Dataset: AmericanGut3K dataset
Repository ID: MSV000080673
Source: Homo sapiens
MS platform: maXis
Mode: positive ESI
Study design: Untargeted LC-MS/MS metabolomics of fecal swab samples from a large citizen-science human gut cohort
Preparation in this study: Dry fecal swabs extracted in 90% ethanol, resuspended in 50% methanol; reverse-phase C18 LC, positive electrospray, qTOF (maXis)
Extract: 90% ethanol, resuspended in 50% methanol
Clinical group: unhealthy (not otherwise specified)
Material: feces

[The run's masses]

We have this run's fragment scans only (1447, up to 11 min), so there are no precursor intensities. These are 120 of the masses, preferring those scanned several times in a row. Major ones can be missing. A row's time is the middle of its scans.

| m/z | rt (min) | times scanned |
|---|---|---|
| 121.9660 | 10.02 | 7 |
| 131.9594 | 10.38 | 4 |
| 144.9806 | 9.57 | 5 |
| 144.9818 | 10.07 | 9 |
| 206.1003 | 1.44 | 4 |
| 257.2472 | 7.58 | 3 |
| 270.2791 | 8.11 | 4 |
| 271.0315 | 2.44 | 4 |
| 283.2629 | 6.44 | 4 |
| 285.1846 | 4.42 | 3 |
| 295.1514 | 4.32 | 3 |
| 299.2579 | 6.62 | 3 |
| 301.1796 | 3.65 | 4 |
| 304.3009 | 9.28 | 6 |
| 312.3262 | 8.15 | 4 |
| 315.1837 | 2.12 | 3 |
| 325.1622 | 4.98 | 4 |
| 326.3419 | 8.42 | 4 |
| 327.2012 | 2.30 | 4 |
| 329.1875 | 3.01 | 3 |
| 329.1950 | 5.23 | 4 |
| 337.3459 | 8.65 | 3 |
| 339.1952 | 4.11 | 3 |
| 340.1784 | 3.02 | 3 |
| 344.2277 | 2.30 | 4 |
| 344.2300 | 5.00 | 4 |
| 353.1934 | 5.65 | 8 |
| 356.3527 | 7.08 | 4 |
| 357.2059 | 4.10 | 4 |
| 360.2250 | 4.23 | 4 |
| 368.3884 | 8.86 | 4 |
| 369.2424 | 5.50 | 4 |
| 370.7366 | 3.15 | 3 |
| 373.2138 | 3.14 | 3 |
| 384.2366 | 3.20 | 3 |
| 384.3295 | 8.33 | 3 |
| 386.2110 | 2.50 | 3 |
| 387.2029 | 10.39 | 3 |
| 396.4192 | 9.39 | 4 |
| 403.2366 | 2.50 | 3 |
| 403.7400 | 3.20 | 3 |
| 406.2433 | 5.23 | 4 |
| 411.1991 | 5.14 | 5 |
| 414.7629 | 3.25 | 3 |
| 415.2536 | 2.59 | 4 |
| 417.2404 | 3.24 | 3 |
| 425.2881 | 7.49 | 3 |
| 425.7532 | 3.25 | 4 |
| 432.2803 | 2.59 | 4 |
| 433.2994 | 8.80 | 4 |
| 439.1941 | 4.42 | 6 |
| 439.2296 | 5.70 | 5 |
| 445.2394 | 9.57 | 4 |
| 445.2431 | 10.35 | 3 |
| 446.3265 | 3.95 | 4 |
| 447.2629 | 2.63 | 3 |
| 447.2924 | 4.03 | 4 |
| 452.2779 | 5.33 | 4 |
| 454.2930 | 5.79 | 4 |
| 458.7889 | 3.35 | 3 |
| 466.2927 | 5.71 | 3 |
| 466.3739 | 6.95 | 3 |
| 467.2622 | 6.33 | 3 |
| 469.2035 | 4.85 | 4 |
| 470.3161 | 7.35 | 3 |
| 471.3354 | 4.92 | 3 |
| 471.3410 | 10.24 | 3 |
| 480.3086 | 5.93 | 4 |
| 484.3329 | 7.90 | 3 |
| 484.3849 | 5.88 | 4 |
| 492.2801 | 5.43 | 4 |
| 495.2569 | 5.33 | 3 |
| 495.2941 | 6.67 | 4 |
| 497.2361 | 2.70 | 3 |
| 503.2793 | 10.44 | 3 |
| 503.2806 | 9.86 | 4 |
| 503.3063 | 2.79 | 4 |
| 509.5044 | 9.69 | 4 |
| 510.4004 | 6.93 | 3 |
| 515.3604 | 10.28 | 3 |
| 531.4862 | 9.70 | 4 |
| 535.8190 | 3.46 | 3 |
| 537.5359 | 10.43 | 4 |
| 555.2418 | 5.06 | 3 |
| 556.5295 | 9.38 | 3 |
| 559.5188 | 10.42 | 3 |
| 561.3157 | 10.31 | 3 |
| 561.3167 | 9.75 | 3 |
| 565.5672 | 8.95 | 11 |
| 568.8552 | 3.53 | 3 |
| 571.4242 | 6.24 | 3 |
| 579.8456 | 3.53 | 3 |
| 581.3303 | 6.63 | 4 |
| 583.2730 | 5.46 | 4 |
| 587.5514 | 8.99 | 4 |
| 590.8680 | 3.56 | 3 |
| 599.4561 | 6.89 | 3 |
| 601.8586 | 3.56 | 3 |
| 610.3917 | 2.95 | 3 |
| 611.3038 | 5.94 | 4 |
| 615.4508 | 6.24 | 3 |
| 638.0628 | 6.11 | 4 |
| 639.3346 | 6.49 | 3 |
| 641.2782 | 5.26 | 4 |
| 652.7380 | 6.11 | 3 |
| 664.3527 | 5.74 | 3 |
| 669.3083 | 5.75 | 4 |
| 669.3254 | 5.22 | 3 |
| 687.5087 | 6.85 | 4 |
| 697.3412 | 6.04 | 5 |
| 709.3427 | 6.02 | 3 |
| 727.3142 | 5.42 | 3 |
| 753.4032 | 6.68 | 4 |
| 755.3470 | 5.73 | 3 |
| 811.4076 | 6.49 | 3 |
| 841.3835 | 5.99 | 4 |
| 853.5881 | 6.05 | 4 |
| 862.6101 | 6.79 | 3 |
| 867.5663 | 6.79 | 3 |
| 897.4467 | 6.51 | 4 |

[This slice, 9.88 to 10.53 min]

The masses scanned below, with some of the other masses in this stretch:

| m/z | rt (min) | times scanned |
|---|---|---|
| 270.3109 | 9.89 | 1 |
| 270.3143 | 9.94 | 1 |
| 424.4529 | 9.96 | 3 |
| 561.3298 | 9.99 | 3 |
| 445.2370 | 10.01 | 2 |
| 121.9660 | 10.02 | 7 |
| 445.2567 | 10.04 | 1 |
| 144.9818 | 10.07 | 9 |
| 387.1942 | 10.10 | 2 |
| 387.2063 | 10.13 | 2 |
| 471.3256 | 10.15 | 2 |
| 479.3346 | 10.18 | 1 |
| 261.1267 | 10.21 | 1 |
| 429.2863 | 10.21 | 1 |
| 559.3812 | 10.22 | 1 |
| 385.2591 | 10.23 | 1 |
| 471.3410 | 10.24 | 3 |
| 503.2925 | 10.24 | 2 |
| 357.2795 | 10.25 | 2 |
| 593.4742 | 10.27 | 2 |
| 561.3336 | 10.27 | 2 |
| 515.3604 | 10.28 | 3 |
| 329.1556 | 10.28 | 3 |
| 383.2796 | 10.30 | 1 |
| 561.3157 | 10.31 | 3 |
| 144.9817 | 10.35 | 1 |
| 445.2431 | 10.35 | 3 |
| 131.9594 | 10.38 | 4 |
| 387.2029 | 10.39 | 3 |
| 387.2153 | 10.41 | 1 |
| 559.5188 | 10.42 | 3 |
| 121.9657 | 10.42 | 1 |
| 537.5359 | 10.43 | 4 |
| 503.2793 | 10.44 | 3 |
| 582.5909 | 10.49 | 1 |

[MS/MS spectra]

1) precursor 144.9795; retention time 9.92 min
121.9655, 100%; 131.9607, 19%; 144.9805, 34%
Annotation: Reads as inorganic or metal-containing ion.

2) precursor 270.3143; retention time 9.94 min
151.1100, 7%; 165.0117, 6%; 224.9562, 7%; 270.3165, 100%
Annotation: Ion formula probably C18H40N+.

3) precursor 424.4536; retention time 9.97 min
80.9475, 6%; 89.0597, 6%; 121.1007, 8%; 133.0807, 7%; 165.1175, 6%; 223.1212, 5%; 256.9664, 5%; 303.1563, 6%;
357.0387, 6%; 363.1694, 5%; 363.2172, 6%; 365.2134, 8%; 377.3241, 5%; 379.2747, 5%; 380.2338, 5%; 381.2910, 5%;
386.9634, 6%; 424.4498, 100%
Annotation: Ion formula probably C28H58NO+. This scan alone may not settle the call.

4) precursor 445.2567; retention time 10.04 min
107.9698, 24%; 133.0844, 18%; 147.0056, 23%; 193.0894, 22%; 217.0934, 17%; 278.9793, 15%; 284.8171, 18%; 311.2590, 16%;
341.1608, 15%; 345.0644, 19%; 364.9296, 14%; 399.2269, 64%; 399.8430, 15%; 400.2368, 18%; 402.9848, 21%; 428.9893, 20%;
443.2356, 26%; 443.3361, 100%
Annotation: Ion formula probably C24H38NaO6+. This scan alone may not settle the call.

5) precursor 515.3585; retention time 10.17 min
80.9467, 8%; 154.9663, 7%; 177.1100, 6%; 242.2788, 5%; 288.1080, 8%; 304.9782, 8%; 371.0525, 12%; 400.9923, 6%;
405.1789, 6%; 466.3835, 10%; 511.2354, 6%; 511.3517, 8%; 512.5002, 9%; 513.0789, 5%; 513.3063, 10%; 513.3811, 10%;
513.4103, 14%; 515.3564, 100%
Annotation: Ion formula probably C28H51O8+. This scan alone may not settle the call.

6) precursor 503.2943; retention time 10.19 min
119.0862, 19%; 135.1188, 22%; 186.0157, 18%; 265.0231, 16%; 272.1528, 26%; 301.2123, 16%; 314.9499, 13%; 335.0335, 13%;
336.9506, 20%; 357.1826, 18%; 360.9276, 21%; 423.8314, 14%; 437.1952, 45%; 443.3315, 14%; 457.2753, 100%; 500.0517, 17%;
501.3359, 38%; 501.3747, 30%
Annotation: Ion formula probably C27H44NaO7+. This scan alone may not settle the call.

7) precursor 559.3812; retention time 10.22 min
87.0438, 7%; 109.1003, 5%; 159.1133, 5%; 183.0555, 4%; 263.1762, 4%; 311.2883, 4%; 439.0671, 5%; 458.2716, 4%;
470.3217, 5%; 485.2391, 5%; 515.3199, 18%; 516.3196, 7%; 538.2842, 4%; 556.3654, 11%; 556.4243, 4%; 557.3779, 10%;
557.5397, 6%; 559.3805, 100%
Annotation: Fragments with one fitting formula: 109.1003 C8H13+, 87.0438 C4H7O2+.

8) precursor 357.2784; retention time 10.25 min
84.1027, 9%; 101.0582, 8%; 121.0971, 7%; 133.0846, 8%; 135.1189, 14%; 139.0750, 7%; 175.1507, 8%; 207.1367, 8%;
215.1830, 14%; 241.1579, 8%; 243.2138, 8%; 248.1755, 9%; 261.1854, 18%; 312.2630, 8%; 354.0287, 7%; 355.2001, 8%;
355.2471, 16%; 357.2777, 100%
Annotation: Ion formula probably C24H37O2+.

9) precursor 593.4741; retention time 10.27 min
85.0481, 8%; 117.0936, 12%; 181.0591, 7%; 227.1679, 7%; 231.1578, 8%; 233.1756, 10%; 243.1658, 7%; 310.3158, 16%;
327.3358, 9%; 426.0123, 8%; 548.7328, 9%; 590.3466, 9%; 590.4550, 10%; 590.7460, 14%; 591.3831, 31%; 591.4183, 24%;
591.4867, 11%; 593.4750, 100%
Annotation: Ion formula probably C36H65O6+. This scan alone may not settle the call.

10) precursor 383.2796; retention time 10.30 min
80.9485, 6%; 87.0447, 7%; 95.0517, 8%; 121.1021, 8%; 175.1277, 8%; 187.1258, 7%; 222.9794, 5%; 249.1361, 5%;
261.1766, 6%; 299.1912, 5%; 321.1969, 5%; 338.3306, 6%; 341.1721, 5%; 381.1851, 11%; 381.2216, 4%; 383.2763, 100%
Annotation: Ion formula probably C22H39O5+. This scan alone may not settle the call.

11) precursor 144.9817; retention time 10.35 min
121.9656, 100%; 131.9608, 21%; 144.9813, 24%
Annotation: Reads as inorganic or metal-containing ion.

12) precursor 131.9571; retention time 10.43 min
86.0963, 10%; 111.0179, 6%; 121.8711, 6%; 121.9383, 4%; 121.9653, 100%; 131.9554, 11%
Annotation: Unknown.

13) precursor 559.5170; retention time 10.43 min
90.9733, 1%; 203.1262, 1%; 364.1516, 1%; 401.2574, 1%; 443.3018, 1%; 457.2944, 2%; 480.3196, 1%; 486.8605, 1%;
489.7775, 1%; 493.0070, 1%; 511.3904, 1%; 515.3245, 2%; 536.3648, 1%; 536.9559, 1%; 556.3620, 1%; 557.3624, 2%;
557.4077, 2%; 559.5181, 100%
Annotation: Ion formula C34H68N2NaO2+; adduct and structure open. This ion alone may not settle the call.

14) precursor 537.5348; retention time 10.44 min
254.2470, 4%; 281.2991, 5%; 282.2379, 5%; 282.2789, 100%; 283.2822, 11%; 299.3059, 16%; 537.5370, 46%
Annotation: Tentatively N-[2-(hexadecanoylamino)ethyl]hexadecanamide, CCCCCCCCCCCCCCCC(=O)NCCNC(=O)CCCCCCCCCCCCCCC or a related isomer (C34H68N2O2, [M+H]+). Class: Fatty Acyls.
Peak assignments:
537.5370: C34H69N2O2+ (precursor)
299.3059: C18H39N2O+
282.2789: C18H36NO+
254.2470: C16H32NO+

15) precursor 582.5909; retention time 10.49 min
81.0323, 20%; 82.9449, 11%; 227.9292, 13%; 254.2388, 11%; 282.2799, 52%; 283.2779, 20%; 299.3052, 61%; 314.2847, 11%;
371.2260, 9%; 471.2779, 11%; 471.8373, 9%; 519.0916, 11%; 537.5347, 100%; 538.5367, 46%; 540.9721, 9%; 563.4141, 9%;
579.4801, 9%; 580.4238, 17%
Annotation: Ion formula probably C36H76N3O2+. This scan alone may not settle the call.
Possible structures for C36H72N2O2 [M+NH4]+ (probability):
N-[2-(hexadecanoylamino)ethyl]octadecanamide, CCCCCCCCCCCCCCCCCC(=O)NCCNC(=O)CCCCCCCCCCCCCCC, p=30%
none of these, p=70%
Peak assignments:
537.5347: C34H69N2O2+
314.2847: C22H36N+
299.3052: C18H39N2O+
282.2799: C18H36NO+

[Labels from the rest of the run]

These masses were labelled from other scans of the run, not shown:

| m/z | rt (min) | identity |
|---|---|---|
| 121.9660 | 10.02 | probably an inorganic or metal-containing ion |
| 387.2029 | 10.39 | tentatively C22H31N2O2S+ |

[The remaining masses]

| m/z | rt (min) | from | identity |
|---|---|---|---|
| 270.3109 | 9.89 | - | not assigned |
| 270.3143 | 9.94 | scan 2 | tentatively C18H40N+ |
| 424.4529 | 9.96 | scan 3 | tentatively C28H58NO+ |
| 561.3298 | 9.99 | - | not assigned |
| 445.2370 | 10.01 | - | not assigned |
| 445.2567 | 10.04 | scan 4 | tentatively C24H38NaO6+ |
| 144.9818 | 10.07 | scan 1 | probably an inorganic or metal-containing ion |
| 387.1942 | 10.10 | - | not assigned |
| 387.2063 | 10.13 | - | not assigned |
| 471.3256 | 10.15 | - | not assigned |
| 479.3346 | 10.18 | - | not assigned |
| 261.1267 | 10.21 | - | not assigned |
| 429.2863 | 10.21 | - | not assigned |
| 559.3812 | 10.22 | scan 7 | not assigned |
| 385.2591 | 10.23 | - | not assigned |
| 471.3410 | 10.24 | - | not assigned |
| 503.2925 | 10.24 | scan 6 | tentatively C27H44NaO7+ |
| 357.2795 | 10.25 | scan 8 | tentatively C24H37O2+ |
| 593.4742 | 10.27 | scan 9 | tentatively C36H65O6+ |
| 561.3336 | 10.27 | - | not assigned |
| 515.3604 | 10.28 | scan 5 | tentatively C28H51O8+ |
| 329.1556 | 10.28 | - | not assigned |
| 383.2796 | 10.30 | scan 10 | tentatively C22H39O5+ |
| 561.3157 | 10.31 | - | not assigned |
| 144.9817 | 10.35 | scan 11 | probably an inorganic or metal-containing ion |
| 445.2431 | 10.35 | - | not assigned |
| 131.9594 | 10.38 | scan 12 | not assigned |
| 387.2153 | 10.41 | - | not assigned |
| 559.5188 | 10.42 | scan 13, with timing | probably [M+Na]+ of the molecule that gives 537.5359 (tentatively N-[2-(hexadecanoylamino)ethyl]hexadecanamide or an isomer), usually a lab contaminant |
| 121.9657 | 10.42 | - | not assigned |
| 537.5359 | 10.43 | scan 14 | tentatively N-[2-(hexadecanoylamino)ethyl]hexadecanamide or an isomer, C34H68N2O2 [M+H]+, usually a lab contaminant |
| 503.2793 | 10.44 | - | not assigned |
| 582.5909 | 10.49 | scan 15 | tentatively C36H76N3O2+ |

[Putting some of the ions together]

- At 10.43 min, 2 masses probably come from one molecule, tentatively N-[2-(hexadecanoylamino)ethyl]hexadecanamide or an isomer (C34H68N2O2), usually a lab contaminant: 537.5359 [M+H]+ and 559.5188 [M+Na]+.